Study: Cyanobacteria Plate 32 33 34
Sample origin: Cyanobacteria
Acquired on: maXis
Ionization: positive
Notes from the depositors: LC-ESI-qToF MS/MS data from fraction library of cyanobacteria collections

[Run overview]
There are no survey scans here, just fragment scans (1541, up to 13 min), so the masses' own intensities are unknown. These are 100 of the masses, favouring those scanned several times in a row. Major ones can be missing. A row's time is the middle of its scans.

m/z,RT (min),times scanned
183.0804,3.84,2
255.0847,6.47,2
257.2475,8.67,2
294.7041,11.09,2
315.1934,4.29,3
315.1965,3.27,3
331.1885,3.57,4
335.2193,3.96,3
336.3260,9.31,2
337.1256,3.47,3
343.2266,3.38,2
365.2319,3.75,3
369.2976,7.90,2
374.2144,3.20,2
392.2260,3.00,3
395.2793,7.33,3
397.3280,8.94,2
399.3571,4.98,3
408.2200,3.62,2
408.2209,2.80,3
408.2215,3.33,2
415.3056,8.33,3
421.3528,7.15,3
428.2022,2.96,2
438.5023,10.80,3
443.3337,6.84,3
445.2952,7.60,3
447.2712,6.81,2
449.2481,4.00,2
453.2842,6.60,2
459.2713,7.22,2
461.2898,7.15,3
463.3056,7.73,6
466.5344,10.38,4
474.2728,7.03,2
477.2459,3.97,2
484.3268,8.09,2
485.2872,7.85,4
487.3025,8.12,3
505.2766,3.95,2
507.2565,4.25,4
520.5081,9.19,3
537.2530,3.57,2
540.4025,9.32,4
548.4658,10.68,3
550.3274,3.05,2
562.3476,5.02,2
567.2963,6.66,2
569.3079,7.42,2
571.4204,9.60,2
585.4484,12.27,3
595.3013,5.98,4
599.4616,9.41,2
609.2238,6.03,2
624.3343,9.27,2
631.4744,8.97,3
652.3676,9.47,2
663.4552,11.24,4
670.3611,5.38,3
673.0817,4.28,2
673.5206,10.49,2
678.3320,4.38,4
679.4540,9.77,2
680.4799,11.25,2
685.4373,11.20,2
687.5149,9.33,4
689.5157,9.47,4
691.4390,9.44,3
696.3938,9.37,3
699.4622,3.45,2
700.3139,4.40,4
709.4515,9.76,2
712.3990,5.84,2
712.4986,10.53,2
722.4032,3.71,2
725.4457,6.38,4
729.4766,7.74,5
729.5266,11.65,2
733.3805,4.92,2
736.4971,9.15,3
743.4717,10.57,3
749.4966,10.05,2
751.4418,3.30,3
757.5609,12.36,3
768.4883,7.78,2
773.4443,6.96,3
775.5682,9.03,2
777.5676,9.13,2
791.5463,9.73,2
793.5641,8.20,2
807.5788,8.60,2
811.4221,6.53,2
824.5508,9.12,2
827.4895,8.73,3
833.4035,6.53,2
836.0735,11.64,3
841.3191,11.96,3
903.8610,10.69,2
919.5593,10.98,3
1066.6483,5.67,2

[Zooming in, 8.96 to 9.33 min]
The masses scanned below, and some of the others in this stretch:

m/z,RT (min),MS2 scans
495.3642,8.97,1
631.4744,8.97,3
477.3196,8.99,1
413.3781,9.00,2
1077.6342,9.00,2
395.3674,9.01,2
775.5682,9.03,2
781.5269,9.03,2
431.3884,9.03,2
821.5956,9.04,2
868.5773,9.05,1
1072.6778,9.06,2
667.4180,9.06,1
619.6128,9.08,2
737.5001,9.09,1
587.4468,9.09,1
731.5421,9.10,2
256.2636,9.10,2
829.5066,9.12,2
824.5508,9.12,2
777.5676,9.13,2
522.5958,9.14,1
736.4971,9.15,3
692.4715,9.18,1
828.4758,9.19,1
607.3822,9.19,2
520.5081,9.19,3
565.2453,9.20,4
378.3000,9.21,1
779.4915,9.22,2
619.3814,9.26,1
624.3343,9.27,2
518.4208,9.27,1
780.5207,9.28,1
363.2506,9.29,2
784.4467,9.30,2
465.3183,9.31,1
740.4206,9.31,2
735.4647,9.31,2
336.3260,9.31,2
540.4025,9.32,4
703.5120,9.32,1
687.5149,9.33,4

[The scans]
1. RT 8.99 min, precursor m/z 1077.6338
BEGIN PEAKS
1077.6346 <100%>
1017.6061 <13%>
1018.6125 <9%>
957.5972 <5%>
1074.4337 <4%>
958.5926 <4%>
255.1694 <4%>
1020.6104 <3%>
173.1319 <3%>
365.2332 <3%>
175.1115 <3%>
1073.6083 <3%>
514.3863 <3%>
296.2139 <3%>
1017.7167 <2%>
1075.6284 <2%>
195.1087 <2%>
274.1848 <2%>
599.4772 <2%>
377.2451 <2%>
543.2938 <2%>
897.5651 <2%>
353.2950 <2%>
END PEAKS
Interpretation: Mass differences fit C2H4O2 to 1017.6061, C6H12O6 to 897.5651. By mass alone: 173.1319 C13H17+.

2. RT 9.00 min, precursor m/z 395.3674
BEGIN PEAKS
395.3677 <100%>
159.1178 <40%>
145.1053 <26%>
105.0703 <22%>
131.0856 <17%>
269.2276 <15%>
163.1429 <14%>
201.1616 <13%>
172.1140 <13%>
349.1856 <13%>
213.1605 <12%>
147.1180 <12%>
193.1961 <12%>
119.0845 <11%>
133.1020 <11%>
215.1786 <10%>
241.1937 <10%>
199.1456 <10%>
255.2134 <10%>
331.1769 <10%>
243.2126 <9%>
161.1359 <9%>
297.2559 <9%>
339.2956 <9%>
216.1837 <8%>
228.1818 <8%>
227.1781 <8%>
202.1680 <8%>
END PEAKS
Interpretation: The ion is C29H47+. Possibly formed in the source.

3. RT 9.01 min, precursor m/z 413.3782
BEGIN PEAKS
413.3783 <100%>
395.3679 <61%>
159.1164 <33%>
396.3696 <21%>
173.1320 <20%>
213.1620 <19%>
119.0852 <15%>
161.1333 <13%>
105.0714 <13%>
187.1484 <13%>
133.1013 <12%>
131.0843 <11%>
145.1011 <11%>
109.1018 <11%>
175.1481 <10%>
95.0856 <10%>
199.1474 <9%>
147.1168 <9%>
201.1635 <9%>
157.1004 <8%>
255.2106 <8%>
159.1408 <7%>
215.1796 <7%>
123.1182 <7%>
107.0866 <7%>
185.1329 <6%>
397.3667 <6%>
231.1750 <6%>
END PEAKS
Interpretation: The ion is C29H49O+. (p = 0.99). Likely class: Steroids and steroid derivatives.
Peak assignments: 95.0856 C7H11+; 109.1018 C8H13+; 119.0852 C9H11+; 133.1013 C10H13+; 145.1011 C11H13+; 147.1168 C11H15+; 157.1004 C12H13+; 159.1164 C12H15+; 161.1333 C12H17+; 173.1320 C13H17+; 175.1481 C13H19+; 185.1329 C14H17+; 187.1484 C14H19+; 199.1474 C15H19+; 201.1635 C15H21+; 215.1796 C16H23+; 231.1750 C16H23O+; 255.2106 C19H27+; 395.3679 C29H47+ (loss of H2O); 413.3783 precursor

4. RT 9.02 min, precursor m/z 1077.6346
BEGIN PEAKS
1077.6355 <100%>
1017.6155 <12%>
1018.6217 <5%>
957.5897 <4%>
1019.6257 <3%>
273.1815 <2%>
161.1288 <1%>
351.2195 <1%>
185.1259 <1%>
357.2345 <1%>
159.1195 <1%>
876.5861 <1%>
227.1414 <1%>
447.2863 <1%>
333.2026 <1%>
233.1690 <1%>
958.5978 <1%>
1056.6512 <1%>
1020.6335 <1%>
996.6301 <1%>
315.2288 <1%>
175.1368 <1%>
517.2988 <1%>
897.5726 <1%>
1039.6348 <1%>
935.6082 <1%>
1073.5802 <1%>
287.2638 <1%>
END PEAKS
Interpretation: Mass differences fit C2H4O2 to 1017.6155.

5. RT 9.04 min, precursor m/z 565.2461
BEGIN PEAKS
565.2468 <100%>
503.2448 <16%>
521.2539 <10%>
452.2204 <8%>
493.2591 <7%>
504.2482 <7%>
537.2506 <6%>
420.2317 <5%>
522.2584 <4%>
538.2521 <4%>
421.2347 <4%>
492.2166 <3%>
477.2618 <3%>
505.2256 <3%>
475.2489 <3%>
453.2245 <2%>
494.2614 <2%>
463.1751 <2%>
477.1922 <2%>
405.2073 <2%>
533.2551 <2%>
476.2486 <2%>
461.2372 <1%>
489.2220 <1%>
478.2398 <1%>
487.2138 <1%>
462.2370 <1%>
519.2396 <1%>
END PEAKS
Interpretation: Formula candidates: C32H37O9+ 0.23. Mass differences fit CO to 537.2506, CO2 to 521.2539, C2H4O2 to 505.2256.

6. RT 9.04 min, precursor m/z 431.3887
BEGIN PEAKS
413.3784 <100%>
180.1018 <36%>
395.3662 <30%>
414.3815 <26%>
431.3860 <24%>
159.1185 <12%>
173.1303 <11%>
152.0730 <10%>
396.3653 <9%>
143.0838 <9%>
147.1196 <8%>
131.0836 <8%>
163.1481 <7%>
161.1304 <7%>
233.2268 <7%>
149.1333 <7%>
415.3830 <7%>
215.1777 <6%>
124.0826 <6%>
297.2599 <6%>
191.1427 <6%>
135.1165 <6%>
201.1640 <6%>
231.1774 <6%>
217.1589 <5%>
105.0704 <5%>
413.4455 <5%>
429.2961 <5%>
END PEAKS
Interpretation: The ion is C29H51O2+. (p = 0.99).
Peak assignments: 105.0704 C8H9+; 135.1165 C10H15+; 149.1333 C11H17+; 163.1481 C12H19+; 191.1427 C13H19O+; 201.1640 C15H21+; 217.1589 C15H21O+; 233.2268 C17H29+; 395.3662 C29H47+ (loss of 2 H2O); 413.3784 C29H49O+ (loss of H2O); 431.3860 precursor

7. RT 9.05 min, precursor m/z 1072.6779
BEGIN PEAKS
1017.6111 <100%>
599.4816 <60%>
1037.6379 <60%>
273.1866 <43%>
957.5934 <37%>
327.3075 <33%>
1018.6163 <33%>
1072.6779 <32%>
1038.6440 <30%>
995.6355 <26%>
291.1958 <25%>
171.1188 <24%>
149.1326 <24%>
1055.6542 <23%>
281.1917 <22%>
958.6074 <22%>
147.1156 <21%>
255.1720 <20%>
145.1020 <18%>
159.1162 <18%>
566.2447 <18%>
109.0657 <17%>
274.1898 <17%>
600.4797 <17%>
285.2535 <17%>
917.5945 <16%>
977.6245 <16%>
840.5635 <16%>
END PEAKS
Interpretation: Mass differences fit NH3 to 1055.6542, H2O + NH3 to 1037.6379. By mass alone: 159.1162 C12H15+, 149.1326 C11H17+, 145.1020 C11H13+, 109.0657 C7H9O+.

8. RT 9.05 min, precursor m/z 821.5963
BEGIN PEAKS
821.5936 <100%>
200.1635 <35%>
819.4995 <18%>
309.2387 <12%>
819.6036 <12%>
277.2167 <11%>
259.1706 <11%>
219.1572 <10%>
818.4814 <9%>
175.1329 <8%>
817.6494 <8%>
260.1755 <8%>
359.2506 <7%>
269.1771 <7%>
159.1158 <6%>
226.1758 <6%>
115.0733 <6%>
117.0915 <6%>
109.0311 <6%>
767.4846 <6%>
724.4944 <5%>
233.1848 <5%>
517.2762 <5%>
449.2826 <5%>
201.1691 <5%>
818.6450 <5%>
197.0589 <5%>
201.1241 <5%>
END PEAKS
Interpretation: By mass alone: 117.0915 C6H13O2+.

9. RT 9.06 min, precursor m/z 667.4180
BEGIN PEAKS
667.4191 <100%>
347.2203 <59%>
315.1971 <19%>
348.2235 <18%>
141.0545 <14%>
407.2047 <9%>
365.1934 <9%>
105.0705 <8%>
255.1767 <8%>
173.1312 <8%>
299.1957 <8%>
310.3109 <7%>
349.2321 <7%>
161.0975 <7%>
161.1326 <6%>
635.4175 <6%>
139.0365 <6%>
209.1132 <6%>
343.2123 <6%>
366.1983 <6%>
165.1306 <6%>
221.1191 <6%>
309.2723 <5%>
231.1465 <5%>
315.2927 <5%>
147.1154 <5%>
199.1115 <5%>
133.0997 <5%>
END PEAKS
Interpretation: By mass alone: 161.1326 C12H17+, 105.0705 C8H9+.

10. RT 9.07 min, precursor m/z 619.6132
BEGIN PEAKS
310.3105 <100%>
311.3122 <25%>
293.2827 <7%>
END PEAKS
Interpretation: The ion is C40H79N2O2+. (p = 0.95).
Peak assignments: 293.2827 C20H37O+; 310.3105 C20H40NO+

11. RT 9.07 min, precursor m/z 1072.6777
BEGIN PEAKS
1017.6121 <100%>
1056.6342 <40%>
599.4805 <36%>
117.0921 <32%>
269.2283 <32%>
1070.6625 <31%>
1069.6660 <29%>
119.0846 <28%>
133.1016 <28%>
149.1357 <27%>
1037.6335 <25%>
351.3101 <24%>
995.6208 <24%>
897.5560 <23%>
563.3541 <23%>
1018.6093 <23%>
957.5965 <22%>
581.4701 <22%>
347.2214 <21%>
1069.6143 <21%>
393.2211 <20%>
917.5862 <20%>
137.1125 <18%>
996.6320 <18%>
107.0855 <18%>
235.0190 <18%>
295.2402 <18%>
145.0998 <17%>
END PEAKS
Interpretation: By mass alone: 133.1016 C10H13+, 107.0855 C8H11+.

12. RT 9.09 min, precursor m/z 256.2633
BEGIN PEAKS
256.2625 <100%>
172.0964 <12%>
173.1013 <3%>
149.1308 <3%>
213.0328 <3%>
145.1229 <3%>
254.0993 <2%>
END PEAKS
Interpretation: Tentative composition C16H34NO+.

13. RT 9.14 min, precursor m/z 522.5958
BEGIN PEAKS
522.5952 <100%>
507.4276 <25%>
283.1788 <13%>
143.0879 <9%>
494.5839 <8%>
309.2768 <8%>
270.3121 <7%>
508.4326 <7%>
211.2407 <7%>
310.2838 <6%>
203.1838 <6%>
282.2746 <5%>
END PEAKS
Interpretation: Tentative composition C36H76N+. This scan alone may not settle the call.

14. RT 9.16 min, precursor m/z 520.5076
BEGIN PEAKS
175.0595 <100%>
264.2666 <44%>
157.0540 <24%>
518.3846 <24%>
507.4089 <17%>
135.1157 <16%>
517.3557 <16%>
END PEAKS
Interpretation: ceramide; Cer 18:1;O2/16:0; C34H67NO3; [M+H-H2O]+. Double-bond positions are not determined.
Peak assignments: 135.1157 C10H15+; 264.2666 C18H34N+

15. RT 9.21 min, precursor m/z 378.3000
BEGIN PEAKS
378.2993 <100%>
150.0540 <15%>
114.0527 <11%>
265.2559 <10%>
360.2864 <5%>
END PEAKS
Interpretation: Tentative composition C23H40NO3+.

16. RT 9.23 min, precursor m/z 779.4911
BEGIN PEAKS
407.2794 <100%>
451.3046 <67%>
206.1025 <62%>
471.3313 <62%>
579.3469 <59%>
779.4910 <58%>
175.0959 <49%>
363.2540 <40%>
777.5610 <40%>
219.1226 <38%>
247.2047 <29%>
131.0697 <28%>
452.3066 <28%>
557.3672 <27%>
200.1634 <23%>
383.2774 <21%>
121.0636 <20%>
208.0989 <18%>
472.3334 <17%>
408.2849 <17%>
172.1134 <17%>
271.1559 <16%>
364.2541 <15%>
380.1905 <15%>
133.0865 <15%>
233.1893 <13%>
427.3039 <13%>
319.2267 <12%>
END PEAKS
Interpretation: By mass alone: 133.0865 C6H13O3+.

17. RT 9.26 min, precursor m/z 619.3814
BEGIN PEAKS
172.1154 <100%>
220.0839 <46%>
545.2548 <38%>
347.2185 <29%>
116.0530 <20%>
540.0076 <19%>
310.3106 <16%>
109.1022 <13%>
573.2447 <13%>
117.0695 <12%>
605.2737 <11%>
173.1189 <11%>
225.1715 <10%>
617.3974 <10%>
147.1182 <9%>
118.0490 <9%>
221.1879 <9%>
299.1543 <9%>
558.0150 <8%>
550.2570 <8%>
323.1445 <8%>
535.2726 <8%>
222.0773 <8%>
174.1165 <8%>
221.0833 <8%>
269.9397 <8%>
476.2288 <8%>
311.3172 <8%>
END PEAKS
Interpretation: By mass alone: 118.0490 C4H8NO3+, 117.0695 C9H9+, 109.1022 C8H13+.

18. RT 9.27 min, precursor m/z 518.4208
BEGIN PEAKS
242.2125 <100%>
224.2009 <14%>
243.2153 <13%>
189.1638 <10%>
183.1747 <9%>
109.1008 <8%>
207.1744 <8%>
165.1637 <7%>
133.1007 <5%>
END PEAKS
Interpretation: Tentative composition C32H56NO4+. (p = 0.65).
Peak assignments: 109.1008 C8H13+; 133.1007 C10H13+; 165.1637 C12H21+; 183.1747 C12H23O+; 189.1638 C14H21+; 207.1744 C14H23O+; 224.2009 C14H26NO+; 242.2125 C14H28NO2+

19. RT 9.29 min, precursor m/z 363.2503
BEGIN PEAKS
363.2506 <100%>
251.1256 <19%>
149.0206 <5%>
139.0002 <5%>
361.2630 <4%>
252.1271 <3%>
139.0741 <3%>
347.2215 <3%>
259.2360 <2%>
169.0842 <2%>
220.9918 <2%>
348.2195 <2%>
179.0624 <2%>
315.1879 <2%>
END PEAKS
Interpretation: The ion is C20H36NaO4+. This scan alone may not settle the call. (p = 0.92).
Peak assignments: 139.0002 C4H4NaO4+; 149.0206 C6H6NaO3+; 169.0842 C7H14NaO3+; 251.1256 C12H20NaO4+; 363.2506 precursor
Ranked candidates for C20H36O4 [M+Na]+: 0.29 Bis(2-ethylhexyl), CCCCC(CC)COC(=O)C=CC(=O)OCC(CC)CCCC; 0.71 none of these

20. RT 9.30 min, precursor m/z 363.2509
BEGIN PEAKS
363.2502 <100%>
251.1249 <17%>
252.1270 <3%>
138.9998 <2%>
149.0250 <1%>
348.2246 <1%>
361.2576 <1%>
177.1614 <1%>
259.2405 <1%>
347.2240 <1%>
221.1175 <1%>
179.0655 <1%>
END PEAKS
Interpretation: Likely formula C20H36O4 ([M+Na]+, ion C20H36NaO4+). (p = 0.97). Likely class: Fatty Acyls.
Peak assignments: 138.9998 C4H4NaO4+; 251.1249 C12H20NaO4+; 363.2502 precursor

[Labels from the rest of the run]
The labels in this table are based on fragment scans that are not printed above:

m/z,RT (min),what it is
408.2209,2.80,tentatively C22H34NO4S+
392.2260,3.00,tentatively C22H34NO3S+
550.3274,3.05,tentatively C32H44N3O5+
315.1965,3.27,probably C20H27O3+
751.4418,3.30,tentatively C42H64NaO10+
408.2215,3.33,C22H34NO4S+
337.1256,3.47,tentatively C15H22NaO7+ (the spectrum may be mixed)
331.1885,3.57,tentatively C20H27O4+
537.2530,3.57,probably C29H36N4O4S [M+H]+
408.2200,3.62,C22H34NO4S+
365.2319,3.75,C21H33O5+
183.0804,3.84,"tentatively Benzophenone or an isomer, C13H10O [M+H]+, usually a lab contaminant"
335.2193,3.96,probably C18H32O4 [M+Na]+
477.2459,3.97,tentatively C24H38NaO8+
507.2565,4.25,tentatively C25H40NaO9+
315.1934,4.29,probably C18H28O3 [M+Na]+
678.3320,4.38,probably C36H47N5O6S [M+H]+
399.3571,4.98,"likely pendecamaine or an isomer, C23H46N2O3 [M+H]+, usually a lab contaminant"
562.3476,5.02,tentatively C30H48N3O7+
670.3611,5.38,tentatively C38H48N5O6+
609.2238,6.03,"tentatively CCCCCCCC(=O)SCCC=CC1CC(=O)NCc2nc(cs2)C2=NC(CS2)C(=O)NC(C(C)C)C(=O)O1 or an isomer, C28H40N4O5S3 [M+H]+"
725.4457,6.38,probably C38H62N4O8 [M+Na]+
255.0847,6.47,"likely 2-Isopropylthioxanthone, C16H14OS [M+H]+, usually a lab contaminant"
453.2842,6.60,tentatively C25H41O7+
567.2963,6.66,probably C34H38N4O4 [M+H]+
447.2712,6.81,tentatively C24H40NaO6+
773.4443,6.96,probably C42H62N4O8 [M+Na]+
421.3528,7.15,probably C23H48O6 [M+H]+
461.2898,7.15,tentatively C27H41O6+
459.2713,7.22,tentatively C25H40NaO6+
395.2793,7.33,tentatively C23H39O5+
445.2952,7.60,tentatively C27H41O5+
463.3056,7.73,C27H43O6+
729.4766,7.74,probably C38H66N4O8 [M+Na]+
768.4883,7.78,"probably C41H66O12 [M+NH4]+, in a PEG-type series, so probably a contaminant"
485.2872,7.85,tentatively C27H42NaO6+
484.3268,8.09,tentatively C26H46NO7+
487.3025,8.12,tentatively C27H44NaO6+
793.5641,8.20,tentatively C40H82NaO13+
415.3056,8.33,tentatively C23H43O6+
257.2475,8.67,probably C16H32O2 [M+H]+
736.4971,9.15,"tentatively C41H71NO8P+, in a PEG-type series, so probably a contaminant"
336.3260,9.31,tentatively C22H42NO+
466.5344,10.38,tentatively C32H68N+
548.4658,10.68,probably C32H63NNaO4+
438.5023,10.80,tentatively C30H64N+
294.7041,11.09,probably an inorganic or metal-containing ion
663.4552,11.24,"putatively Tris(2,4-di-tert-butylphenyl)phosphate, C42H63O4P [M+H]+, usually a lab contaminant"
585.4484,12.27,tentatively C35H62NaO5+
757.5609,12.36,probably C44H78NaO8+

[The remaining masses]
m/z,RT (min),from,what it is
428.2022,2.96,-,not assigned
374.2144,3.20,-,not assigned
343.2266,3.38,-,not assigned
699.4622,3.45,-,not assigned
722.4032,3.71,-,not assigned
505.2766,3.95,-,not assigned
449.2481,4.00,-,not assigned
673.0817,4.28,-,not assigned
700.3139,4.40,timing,probably [M+Na]+ of the molecule that gives 678.3320 (C36H47N5O6S)
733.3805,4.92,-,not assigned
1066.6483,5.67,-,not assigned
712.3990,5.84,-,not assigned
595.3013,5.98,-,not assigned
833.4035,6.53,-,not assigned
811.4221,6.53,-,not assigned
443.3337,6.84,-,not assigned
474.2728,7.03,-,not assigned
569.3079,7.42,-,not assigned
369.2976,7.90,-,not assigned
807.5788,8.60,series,"probably a PEG-type polymer or detergent, in a series 44.026 Da apart in neutral mass"
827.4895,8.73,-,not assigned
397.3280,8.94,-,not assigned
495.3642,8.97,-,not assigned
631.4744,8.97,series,"probably a PEG-type polymer or detergent, in a series 44.026 Da apart in neutral mass"
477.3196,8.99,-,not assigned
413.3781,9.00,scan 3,C29H49O+
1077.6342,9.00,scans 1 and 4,not assigned
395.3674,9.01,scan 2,probably C29H47+
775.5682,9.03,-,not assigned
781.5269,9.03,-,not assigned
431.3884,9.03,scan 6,C29H51O2+
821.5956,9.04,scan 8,not assigned
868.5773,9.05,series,"probably a PEG-type polymer or detergent, in a series 44.026 Da apart in neutral mass"
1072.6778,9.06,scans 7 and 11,not assigned
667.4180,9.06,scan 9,not assigned
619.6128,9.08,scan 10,C40H79N2O2+
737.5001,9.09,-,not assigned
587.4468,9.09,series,"probably a PEG-type polymer or detergent, in a series 44.026 Da apart in neutral mass"
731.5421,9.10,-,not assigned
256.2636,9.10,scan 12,tentatively C16H34NO+
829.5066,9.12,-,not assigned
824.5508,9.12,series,"probably a PEG-type polymer or detergent, in a series 44.026 Da apart in neutral mass"
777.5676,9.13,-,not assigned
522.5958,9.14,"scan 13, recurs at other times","tentatively C36H76N+ (perhaps background, or a peak's tail)"
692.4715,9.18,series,"probably a PEG-type polymer or detergent, in a series 44.026 Da apart in neutral mass"
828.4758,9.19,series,"probably a PEG-type polymer or detergent, in a series 44.026 Da apart in neutral mass"
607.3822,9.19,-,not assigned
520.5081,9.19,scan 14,"Cer 18:1;O2/16:0, C34H67NO3 [M+H-H2O]+"
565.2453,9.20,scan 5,not assigned
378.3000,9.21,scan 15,tentatively C23H40NO3+
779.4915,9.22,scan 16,not assigned
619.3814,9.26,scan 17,not assigned
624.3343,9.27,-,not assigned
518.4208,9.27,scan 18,tentatively C32H56NO4+
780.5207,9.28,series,"probably a PEG-type polymer or detergent, in a series 44.026 Da apart in neutral mass"
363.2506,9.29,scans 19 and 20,probably C20H36O4 [M+Na]+
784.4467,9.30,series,"probably a PEG-type polymer or detergent, in a series 44.026 Da apart in neutral mass"
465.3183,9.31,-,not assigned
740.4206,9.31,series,"probably a PEG-type polymer or detergent, in a series 44.026 Da apart in neutral mass"
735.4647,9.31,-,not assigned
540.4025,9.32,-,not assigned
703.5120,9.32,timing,probably [2M+Na]+ of the molecule that gives 363.2506 (C20H36O4)
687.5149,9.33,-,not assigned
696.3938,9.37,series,"probably a PEG-type polymer or detergent, in a series 44.026 Da apart in neutral mass"
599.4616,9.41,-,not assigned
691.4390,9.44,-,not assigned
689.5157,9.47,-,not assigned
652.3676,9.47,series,"probably a PEG-type polymer or detergent, in a series 44.026 Da apart in neutral mass"
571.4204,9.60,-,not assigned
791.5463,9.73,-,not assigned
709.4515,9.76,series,"probably a PEG-type polymer or detergent, in a series 44.026 Da apart in neutral mass"
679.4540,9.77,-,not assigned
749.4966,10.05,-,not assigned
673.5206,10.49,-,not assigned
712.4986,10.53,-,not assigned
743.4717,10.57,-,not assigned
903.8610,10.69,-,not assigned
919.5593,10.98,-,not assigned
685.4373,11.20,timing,"probably [M+Na]+ of the molecule that gives 663.4552 (putatively Tris(2,4-di-tert-butylphenyl)phosphate), usually a lab contaminant"
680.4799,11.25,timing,"probably [M+NH4]+ of the molecule that gives 663.4552 (putatively Tris(2,4-di-tert-butylphenyl)phosphate), usually a lab contaminant"
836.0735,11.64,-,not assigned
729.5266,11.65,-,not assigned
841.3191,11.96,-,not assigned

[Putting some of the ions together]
- At 4.38 min, 2 masses probably come from one molecule, C36H47N5O6S: 678.3320 [M+H]+ and 700.3139 [M+Na]+.
- At 9.29 min, 2 masses probably come from one molecule, C20H36O4: 363.2506 [M+Na]+ and 703.5120 [2M+Na]+.
- At 11.24 min, 3 masses probably come from one molecule, putatively Tris(2,4-di-tert-butylphenyl)phosphate (C42H63O4P), usually a lab contaminant: 663.4552 [M+H]+, 685.4373 [M+Na]+ and 680.4799 [M+NH4]+.